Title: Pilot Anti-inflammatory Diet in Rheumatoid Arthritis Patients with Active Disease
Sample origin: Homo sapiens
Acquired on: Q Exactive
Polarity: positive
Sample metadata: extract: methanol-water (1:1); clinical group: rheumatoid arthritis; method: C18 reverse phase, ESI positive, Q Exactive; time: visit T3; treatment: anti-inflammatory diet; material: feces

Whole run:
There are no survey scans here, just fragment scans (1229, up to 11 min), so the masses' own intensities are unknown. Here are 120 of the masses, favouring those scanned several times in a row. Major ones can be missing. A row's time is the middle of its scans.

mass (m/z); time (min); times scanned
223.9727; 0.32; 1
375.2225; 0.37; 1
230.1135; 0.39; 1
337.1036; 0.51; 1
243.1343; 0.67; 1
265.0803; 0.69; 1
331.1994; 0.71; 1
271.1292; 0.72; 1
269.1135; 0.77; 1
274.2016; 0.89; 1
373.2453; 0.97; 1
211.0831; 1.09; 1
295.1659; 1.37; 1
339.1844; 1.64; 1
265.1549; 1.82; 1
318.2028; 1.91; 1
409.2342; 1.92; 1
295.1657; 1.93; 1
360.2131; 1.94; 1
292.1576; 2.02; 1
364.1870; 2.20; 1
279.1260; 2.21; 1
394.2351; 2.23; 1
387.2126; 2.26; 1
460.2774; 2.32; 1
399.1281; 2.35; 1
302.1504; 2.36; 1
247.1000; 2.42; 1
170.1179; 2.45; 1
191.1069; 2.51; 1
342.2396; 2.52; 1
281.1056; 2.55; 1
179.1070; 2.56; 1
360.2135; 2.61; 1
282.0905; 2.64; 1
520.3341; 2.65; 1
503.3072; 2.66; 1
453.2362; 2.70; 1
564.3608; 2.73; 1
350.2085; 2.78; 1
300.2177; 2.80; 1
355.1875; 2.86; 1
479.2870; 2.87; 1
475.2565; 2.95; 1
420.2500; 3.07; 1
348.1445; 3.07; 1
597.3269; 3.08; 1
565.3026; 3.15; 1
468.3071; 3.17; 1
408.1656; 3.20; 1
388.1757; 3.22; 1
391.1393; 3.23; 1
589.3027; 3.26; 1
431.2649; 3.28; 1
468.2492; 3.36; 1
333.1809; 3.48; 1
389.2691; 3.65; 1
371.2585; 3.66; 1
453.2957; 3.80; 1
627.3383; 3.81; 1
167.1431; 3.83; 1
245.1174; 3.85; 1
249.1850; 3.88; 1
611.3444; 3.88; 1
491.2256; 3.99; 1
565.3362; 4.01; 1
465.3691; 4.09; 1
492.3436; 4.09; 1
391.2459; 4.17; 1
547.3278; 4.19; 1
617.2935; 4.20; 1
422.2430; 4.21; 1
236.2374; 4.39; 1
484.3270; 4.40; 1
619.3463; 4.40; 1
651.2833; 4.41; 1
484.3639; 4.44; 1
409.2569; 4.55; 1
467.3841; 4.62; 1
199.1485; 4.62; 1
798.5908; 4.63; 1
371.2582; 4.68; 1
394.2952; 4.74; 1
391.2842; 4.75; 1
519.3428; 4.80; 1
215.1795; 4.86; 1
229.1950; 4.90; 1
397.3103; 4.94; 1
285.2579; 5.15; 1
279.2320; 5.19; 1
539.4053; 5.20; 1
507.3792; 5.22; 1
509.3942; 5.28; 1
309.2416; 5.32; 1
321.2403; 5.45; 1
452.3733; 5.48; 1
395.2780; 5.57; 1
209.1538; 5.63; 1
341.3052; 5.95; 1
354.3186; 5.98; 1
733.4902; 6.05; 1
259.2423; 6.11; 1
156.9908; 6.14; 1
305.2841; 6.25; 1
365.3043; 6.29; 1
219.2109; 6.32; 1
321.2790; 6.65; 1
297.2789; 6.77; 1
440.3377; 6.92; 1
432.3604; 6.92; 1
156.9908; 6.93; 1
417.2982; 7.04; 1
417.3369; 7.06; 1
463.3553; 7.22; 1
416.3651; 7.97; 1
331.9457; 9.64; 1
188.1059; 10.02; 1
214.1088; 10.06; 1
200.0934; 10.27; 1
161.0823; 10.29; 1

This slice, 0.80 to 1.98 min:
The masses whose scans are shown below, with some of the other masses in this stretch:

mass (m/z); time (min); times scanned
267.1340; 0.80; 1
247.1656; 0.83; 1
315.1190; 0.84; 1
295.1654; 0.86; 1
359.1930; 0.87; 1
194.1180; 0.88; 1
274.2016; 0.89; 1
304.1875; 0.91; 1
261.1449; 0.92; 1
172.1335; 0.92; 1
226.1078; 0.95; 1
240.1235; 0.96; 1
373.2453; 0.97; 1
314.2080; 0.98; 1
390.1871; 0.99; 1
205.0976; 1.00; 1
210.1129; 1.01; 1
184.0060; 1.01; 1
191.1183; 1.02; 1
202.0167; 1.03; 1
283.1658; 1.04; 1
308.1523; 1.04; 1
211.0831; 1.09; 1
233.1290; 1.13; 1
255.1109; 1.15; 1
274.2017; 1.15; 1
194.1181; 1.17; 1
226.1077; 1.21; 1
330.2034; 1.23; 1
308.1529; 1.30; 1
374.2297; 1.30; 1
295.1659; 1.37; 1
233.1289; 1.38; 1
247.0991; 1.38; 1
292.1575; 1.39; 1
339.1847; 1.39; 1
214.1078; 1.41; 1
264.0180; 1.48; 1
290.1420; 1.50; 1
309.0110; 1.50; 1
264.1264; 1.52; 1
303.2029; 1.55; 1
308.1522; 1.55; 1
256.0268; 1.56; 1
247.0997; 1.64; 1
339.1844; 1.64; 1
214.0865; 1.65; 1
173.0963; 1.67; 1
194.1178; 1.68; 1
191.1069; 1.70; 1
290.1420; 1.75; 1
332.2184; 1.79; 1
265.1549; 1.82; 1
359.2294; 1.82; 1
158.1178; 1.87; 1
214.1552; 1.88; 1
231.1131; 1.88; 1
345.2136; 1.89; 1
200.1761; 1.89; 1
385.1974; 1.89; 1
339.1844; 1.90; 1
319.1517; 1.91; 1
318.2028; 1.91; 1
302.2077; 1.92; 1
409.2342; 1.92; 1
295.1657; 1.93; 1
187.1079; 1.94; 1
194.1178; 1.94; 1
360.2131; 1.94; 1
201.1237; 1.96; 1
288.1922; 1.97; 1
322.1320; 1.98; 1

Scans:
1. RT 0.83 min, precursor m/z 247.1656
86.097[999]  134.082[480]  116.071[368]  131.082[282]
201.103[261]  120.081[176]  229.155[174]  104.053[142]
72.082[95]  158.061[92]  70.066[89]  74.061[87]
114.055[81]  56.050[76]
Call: Peaks explained: 134.082 C5H12NO3+, 131.082 C5H11N2O2+, 116.071 C5H10NO2+, 86.097 C5H12N+. Ion C11H23N2O4+, likely [M+H]+ of C11H22N2O4; structure open. Class: Carboxylic acids and derivatives.

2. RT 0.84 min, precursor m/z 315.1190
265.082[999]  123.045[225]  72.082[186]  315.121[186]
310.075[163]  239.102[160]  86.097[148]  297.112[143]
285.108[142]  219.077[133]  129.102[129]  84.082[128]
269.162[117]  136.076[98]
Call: Best ion formula, uncertain: C13H19N2O7+.
Candidates for C13H18N2O7 [M+H]+, with the chance of each: COC(=O)NN1C(C)=C(C(=O)OC)C2(CCOC2=O)C1(C)O, p=0.39 | COC(=O)NCC(O)C(O)c1nc(CCC=CC(=O)O)co1 (in silico), p=0.05 | none of these, p=0.56

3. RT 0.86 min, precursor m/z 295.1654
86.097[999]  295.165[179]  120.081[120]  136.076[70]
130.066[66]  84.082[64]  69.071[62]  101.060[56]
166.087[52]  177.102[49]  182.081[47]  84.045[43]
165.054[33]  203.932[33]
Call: Fragments: 136.076 C8H10NO+, 120.081 C8H10N+, 86.097 C5H12N+. [M+H]+ of C15H22N2O4; a weak lead is H-Leu-Tyr-OH, CC(C)CC(N)C(=O)NC(Cc1ccc(O)cc1)C(=O)O or something close to it. Class: Carboxylic acids and derivatives.

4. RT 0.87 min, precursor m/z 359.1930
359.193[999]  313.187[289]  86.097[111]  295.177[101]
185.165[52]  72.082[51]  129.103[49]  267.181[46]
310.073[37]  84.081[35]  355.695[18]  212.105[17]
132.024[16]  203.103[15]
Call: Mass differences fit CH2O2 to 313.187, CH2O2 + H2O to 295.177. Best ion formula, uncertain: C15H27N4O6+. A better scan would help confirm this.

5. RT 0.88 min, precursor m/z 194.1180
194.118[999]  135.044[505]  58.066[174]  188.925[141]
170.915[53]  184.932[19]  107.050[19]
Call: Mass differences fit C3H9N to 135.044. Fragments: 135.044 C8H7O2+, 58.066 C3H8N+. [M]+ of C11H16NO2; best candidate, uncertain: (4-carboxyphenyl)methyl-trimethylazanium, C[N+](C)(C)Cc1ccc(C(=O)O)cc1. Class: Benzene and substituted derivatives.
Candidates for C11H16NO2 [M]+, with the chance of each: (4-carboxyphenyl)methyl-trimethylazanium, C[N+](C)(C)Cc1ccc(C(=O)O)cc1, p=0.68 | (3-carboxyphenyl)methyl-trimethylazanium, C[N+](C)(C)Cc1cccc(C(=O)O)c1, p=0.03 | none of these, p=0.29

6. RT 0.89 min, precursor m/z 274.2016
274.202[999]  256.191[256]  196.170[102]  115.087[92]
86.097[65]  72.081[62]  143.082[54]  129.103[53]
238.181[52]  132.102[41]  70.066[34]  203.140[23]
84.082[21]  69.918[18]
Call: Mass differences fit H2O to 256.191, 2 H2O to 238.181. Assigned product ions: 256.191 C14H26NO3+, 196.170 C12H22NO+, 86.097 C5H12N+. Ion C14H28NO4+, likely [M+H]+ of C14H27NO4; structure open.

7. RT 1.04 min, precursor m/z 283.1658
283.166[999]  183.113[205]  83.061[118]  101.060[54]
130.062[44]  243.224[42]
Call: Best ion formula, uncertain: C14H23N2O4+. Another ion of the same compound would help confirm this.

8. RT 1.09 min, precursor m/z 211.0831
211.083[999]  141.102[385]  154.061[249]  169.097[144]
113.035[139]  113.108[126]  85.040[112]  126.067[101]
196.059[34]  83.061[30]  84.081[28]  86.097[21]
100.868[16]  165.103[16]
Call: Fragment formulas: 154.061 C6H8N3O2+, 113.035 C4H5N2O2+, 85.040 C3H5N2O+. Likely 1,3,7-trimethyluric acid, Cn1c(=O)c2c(nc(O)n2C)n(C)c1=O (C8H10N4O3, [M+H]+).

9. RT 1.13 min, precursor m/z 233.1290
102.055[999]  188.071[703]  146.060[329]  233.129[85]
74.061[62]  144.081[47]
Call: Mass differences fit C2H7N to 188.071. Peaks explained: 188.071 C11H10NO2+, 102.055 C4H8NO2+. Likely 2-(dimethylamino)-3-(1H-indol-3-yl)propanoic acid, CN(C)C(Cc1c[nH]c2ccccc12)C(=O)O (C13H16N2O2, [M+H]+). Class: Indoles and derivatives.
Candidates for C13H16N2O2 [M+H]+, with the chance of each: 2-(dimethylamino)-3-(1H-indol-3-yl)propanoic acid, CN(C)C(Cc1c[nH]c2ccccc12)C(=O)O, p=0.77 | none of these, p=0.23

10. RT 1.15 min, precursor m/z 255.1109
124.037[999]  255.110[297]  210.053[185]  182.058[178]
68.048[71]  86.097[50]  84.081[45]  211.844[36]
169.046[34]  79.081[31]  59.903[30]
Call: Elutes with scan 9, and together they fit one molecule, C13H16N2O2, as [M+H]+ there and [M+Na]+ here. Mass differences fit C2H7N to 210.053. Assigned product ions: 210.053 C11H9NNaO2+, 182.058 C10H9NNaO+, 124.037 C4H7NNaO2+, 68.048 C2H7NNa+. [M+Na]+ of C13H16N2O2; a weak lead is 2-(dimethylamino)-3-(1H-indol-3-yl)propanoic acid, CN(C)C(Cc1c[nH]c2ccccc12)C(=O)O or something close to it.
Candidates for C13H16N2O2 [M+Na]+, with the chance of each: 2-(dimethylamino)-3-(1H-indol-3-yl)propanoic acid, CN(C)C(Cc1c[nH]c2ccccc12)C(=O)O, p=0.44 | 2-(ethylamino)-3-(1H-indol-3-yl)propanoic acid, CCNC(Cc1c[nH]c2ccccc12)C(=O)O, p=0.07 | none of these, p=0.49

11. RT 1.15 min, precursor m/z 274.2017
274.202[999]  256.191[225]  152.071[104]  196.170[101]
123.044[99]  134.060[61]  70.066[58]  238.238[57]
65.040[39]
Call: Mass differences fit H2O to 256.191. Fragments: 256.191 C14H26NO3+, 196.170 C12H22NO+. Best ion formula, uncertain: C14H28NO4+.
Candidates for C14H27NO4 [M+H]+, with the chance of each: CN1CCC(CCC2(O)CC(O)C(O)CC2(C)O)C1, p=0.09 | 6-(heptylamino)-4-(hydroxymethyl)cyclohex-4-ene-1,2,3-triol, CCCCCCCNC1C=C(CO)C(O)C(O)C1O, p=0.03 | none of these, p=0.88

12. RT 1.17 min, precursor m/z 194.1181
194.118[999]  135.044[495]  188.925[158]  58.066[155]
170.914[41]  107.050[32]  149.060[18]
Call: Mass differences fit C3H9N to 135.044. Assigned product ions: 135.044 C8H7O2+, 58.066 C3H8N+. [M]+ of C11H16NO2; best candidate, uncertain: (4-carboxyphenyl)methyl-trimethylazanium, C[N+](C)(C)Cc1ccc(C(=O)O)cc1. Class: Benzene and substituted derivatives.
Candidates for C11H16NO2 [M]+, with the chance of each: (4-carboxyphenyl)methyl-trimethylazanium, C[N+](C)(C)Cc1ccc(C(=O)O)cc1, p=0.68 | (3-carboxyphenyl)methyl-trimethylazanium, C[N+](C)(C)Cc1cccc(C(=O)O)c1, p=0.03 | none of these, p=0.29

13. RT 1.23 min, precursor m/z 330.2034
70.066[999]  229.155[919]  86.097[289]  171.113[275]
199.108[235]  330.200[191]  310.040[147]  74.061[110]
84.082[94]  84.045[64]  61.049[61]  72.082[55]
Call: Fragments: 229.155 C11H21N2O3+, 70.066 C4H8N+. Ion C15H28N3O5+, likely [M+H]+ of C15H27N3O5; structure open. Class: Carboxylic acids and derivatives.
Candidates for C15H27N3O5 [M+H]+, with the chance of each: Thr-Pro-Ile, CCC(C)C(NC(=O)C1CCCN1C(=O)C(N)C(C)O)C(=O)O, p=0.27 | Thr-Pro-Leu, CC(C)CC(NC(=O)C1CCCN1C(=O)C(N)C(C)O)C(=O)O, p=0.15 | none of these, p=0.58

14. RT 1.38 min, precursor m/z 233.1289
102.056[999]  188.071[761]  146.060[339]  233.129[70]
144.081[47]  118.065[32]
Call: Mass differences fit C2H7N to 188.071. Fragments: 188.071 C11H10NO2+, 146.060 C9H8NO+, 144.081 C10H10N+, 102.056 C4H8NO2+. Likely 2-(dimethylamino)-3-(1H-indol-3-yl)propanoic acid, CN(C)C(Cc1c[nH]c2ccccc12)C(=O)O (C13H16N2O2, [M+H]+).
Candidates for C13H16N2O2 [M+H]+, with the chance of each: 2-(dimethylamino)-3-(1H-indol-3-yl)propanoic acid, CN(C)C(Cc1c[nH]c2ccccc12)C(=O)O, p=0.78 | none of these, p=0.22

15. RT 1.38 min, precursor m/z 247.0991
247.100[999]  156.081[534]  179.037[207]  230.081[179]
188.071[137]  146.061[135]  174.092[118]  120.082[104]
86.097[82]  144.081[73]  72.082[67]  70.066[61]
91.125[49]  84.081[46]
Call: Probably not a sample metabolite as such: calcium adduct ion, CaC11H17N3O+.

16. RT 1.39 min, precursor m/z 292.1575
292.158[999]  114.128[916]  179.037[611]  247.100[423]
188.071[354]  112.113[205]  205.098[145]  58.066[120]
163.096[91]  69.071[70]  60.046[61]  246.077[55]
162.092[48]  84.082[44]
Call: Mass differences fit C2H7N to 247.100. Peaks explained: 247.100 C14H16ClN2+, 179.037 C9H8ClN2+, 114.128 C7H16N+, 112.113 C7H14N+. Likely Desethylchloroquine, CCNCCCC(C)Nc1ccnc2cc(Cl)ccc12 (C16H22ClN3, [M+H]+).
Candidates for C16H22ClN3 [M+H]+, with the chance of each: Desethylchloroquine, CCNCCCC(C)Nc1ccnc2cc(Cl)ccc12, p=0.75 | CC(CCCN(C)C)Nc1ccnc2cc(Cl)ccc12, p=0.03 | none of these, p=0.22

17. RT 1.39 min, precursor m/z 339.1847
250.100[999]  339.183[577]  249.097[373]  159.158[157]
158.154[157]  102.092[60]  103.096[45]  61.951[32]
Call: Small ions: 158.154 C9H20NO+, 102.092 C5H12NO+. Formula: undetermined. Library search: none.

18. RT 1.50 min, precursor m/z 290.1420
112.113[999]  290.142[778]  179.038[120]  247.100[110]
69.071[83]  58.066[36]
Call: Peaks explained: 247.100 C14H16ClN2+, 179.038 C9H8ClN2+, 112.113 C7H14N+, 69.071 C5H9+. Composition C16H21ClN3+; not identified further. Class: Quinolines and derivatives.

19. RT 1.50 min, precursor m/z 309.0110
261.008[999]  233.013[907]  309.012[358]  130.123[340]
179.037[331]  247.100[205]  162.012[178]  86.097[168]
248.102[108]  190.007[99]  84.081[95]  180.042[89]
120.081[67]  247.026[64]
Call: Mass differences fit CH4S to 261.008. Best ion formula, uncertain: C11H9N4O3S2+. Another ion of the same compound would help confirm this.

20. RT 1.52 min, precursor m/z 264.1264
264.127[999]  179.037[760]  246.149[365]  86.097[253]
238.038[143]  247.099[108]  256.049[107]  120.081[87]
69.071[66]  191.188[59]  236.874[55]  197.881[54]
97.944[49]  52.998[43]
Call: Small ions: 120.081 C8H10N+, 86.097 C5H12N+, 69.071 C5H9+. Often a marker: 86.097 (leucine or isoleucine immonium); isomers are possible. Formula: undetermined. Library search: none.

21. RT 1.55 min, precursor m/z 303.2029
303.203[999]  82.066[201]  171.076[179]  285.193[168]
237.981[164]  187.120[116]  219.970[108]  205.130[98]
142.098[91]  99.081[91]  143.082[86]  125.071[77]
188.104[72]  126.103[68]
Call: Mass differences fit H2O to 285.193. Formula candidates: C13H27N4O4+, score 0.88. The first would be C13H26N4O4 as [M+H]+. If C13H27N4O4+: peaks explained: 285.193 C13H25N4O3+, 187.120 C7H15N4O2+, 171.076 C7H11N2O3+, 82.066 C5H8N+. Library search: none.

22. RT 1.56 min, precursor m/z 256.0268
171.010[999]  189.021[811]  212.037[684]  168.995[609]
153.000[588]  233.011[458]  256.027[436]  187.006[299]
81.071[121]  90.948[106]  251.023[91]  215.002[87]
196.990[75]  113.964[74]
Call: Probably not a sample metabolite as such: iron adduct ion, FeC9H14NO4+.

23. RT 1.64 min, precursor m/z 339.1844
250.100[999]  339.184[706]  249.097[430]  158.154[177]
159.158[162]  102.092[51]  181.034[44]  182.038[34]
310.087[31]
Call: Small ions: 158.154 C9H20NO+, 102.092 C5H12NO+. Formula: undetermined. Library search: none.

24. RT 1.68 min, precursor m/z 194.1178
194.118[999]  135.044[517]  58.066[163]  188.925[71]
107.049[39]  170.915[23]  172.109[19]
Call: Mass differences fit C3H9N to 135.044. Peaks explained: 135.044 C8H7O2+, 107.049 C7H7O+, 58.066 C3H8N+. [M]+ of C11H16NO2; best candidate, uncertain: (4-carboxyphenyl)methyl-trimethylazanium, C[N+](C)(C)Cc1ccc(C(=O)O)cc1.
Candidates for C11H16NO2 [M]+, with the chance of each: (4-carboxyphenyl)methyl-trimethylazanium, C[N+](C)(C)Cc1ccc(C(=O)O)cc1, p=0.57 | (3-carboxyphenyl)methyl-trimethylazanium, C[N+](C)(C)Cc1cccc(C(=O)O)c1, p=0.06 | none of these, p=0.37

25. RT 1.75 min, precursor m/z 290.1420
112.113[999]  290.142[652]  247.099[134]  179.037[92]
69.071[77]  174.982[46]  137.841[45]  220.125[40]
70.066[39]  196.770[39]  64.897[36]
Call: Fragment formulas: 179.037 C9H8ClN2+, 112.113 C7H14N+, 69.071 C5H9+. Composition C16H21ClN3+; not identified further. Class: Quinolines and derivatives.

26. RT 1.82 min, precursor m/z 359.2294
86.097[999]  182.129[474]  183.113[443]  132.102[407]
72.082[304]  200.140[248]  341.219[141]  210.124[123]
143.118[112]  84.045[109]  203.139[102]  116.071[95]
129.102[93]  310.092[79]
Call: Mass differences fit H2O to 341.219. [M+H]+ of C16H30N4O5; a weak lead is Gln-Val-Leu, CC(C)CC(NC(=O)C(NC(=O)C(N)CCC(N)=O)C(C)C)C(=O)O or something close to it.
Candidates for C16H30N4O5 [M+H]+, with the chance of each: Gln-Val-Leu, CC(C)CC(NC(=O)C(NC(=O)C(N)CCC(N)=O)C(C)C)C(=O)O, p=0.33 | Gln-Val-Ile, CCC(C)C(NC(=O)C(NC(=O)C(N)CCC(N)=O)C(C)C)C(=O)O, p=0.12 | none of these, p=0.55

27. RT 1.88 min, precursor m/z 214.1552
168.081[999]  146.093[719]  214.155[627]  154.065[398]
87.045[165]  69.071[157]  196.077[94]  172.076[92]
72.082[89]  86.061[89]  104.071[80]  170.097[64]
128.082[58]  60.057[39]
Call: Mass differences fit C5H8 to 146.093. Assigned product ions: 146.093 C5H12N3O2+, 87.045 C4H7O2+, 72.082 C4H10N+, 69.071 C5H9+. Ion C10H20N3O2+, likely [M+H]+ of C10H19N3O2; structure open.

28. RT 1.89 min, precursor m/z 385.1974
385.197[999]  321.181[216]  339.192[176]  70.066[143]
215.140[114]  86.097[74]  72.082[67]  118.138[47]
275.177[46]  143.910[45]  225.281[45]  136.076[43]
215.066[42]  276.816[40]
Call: Mass differences fit CH2O2 to 339.192, CH2O2 + H2O to 321.181. Best ion formula, uncertain: C18H29N2O7+. A better scan would help confirm this.

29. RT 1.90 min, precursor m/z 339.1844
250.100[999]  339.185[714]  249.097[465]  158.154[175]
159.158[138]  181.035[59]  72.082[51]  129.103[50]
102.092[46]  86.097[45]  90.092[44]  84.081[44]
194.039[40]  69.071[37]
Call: Small ions: 158.154 C9H20NO+, 129.103 C6H13N2O+, 72.082 C4H10N+. Formula: undetermined. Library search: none.

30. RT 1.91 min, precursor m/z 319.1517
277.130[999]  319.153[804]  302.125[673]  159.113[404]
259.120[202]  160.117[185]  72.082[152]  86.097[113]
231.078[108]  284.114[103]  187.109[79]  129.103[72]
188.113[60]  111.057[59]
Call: Mass differences fit NH3 to 302.125, H2O + NH3 to 284.114. Assigned product ions: 302.125 C14H16N5O3+, 277.130 C13H17N4O3+. Best ion formula, uncertain: C14H19N6O3+.

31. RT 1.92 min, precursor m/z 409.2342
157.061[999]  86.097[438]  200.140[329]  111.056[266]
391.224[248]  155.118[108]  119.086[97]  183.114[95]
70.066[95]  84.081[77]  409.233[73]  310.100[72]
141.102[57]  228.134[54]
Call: Mass differences fit H2O to 391.224. Small ions: 157.061 C6H9N2O3+, 119.086 C9H11+, 111.056 C5H7N2O+, 86.097 C5H12N+, 84.081 C5H10N+. Often a marker: 86.097 (leucine or isoleucine immonium); isomers are possible. Formula: undetermined. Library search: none.

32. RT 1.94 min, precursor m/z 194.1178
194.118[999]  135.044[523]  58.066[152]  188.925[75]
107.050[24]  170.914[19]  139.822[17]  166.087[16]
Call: Mass differences fit C3H9N to 135.044. Fragments: 135.044 C8H7O2+, 107.050 C7H7O+, 58.066 C3H8N+. [M]+ of C11H16NO2; best candidate, uncertain: (4-carboxyphenyl)methyl-trimethylazanium, C[N+](C)(C)Cc1ccc(C(=O)O)cc1.
Candidates for C11H16NO2 [M]+, with the chance of each: (4-carboxyphenyl)methyl-trimethylazanium, C[N+](C)(C)Cc1ccc(C(=O)O)cc1, p=0.57 | (3-carboxyphenyl)methyl-trimethylazanium, C[N+](C)(C)Cc1cccc(C(=O)O)c1, p=0.06 | none of these, p=0.37

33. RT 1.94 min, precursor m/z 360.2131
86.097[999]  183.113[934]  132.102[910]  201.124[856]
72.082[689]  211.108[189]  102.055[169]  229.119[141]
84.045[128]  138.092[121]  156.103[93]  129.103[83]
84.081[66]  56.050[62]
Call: Assigned product ions: 183.113 C9H15N2O2+, 132.102 C6H14NO2+, 86.097 C5H12N+. [M+H]+ of C16H29N3O6; a weak lead is Glu-Val-Leu, CC(C)CC(NC(=O)C(NC(=O)C(N)CCC(=O)O)C(C)C)C(=O)O or something close to it.
Candidates for C16H29N3O6 [M+H]+, with the chance of each: Glu-Val-Leu, CC(C)CC(NC(=O)C(NC(=O)C(N)CCC(=O)O)C(C)C)C(=O)O, p=0.36 | Glu-Val-Ile, CCC(C)C(NC(=O)C(NC(=O)C(N)CCC(=O)O)C(C)C)C(=O)O, p=0.05 | none of these, p=0.59

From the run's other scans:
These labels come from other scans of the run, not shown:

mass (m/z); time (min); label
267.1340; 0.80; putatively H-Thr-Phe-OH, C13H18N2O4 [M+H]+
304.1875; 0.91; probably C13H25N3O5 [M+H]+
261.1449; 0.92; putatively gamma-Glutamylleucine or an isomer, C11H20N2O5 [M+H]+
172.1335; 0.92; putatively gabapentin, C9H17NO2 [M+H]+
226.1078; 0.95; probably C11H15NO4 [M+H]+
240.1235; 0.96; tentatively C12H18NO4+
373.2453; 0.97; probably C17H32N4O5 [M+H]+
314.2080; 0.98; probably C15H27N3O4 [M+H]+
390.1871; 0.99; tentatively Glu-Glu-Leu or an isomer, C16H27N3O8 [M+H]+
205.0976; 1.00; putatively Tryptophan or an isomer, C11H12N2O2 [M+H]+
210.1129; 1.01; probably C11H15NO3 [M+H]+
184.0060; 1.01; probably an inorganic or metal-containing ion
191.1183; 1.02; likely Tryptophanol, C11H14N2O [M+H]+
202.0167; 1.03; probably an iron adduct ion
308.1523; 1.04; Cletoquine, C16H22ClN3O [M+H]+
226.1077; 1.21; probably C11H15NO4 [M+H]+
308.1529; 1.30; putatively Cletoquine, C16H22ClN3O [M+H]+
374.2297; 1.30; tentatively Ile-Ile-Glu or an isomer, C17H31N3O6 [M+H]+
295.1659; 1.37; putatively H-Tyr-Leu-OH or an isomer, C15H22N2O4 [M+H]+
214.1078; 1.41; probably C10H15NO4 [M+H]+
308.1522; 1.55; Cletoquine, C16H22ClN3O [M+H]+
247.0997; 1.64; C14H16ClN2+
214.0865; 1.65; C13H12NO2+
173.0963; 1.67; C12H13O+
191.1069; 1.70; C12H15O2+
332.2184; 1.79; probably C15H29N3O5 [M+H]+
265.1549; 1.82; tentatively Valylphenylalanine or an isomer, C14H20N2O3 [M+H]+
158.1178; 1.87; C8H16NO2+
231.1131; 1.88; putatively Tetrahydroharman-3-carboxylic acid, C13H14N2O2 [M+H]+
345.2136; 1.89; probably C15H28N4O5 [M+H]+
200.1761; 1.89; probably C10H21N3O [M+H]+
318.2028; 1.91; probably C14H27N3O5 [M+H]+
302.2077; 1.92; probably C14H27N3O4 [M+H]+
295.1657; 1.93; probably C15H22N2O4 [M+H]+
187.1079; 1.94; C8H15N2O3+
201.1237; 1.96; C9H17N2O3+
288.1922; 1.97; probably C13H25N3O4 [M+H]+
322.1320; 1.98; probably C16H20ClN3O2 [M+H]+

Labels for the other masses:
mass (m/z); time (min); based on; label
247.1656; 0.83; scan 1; probably C11H22N2O4 [M+H]+
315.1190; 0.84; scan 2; tentatively C13H19N2O7+
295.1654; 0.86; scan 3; tentatively H-Leu-Tyr-OH or an isomer, C15H22N2O4 [M+H]+
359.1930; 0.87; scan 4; tentatively C15H27N4O6+
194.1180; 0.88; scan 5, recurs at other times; tentatively (4-carboxyphenyl)methyl-trimethylazanium, C11H16NO2 [M]+, usually a lab contaminant (perhaps background, or a peak's tail)
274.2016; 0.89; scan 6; probably C14H27NO4 [M+H]+
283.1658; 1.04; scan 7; tentatively C14H23N2O4+
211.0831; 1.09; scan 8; likely 1,3,7-trimethyluric acid, C8H10N4O3 [M+H]+
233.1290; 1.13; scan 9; likely 2-(dimethylamino)-3-(1H-indol-3-yl)propanoic acid, C13H16N2O2 [M+H]+
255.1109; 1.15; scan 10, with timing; probably [M+Na]+ of the molecule that gives 233.1290 (C13H16N2O2)
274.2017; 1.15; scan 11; tentatively C14H28NO4+
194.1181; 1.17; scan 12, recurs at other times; tentatively (4-carboxyphenyl)methyl-trimethylazanium, C11H16NO2 [M]+, usually a lab contaminant (perhaps background, or a peak's tail)
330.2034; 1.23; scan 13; probably C15H27N3O5 [M+H]+
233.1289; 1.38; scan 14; likely 2-(dimethylamino)-3-(1H-indol-3-yl)propanoic acid, C13H16N2O2 [M+H]+
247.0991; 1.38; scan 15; probably a calcium adduct ion
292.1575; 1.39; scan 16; likely Desethylchloroquine, C16H22ClN3 [M+H]+
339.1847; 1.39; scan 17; unlabelled
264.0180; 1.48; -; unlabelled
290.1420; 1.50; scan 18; C16H21ClN3+
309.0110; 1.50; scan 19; tentatively C11H9N4O3S2+
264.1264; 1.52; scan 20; unlabelled
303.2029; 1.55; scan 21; unlabelled
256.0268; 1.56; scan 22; probably an iron adduct ion
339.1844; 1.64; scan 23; unlabelled
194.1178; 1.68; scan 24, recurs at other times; tentatively (4-carboxyphenyl)methyl-trimethylazanium, C11H16NO2 [M]+, usually a lab contaminant (perhaps background, or a peak's tail)
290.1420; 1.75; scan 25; C16H21ClN3+
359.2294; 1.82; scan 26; tentatively Gln-Val-Leu or an isomer, C16H30N4O5 [M+H]+
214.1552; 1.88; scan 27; probably C10H19N3O2 [M+H]+
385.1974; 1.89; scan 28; tentatively C18H29N2O7+
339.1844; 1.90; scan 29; unlabelled
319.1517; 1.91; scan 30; tentatively C14H19N6O3+
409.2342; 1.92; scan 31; unlabelled
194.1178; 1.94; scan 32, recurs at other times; tentatively (4-carboxyphenyl)methyl-trimethylazanium, C11H16NO2 [M]+, usually a lab contaminant (perhaps background, or a peak's tail)
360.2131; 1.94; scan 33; tentatively Glu-Val-Leu or an isomer, C16H29N3O6 [M+H]+

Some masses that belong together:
- At 1.13 min, 2 masses probably come from one molecule, likely 2-(dimethylamino)-3-(1H-indol-3-yl)propanoic acid (C13H16N2O2): 233.1290 [M+H]+ and 255.1109 [M+Na]+.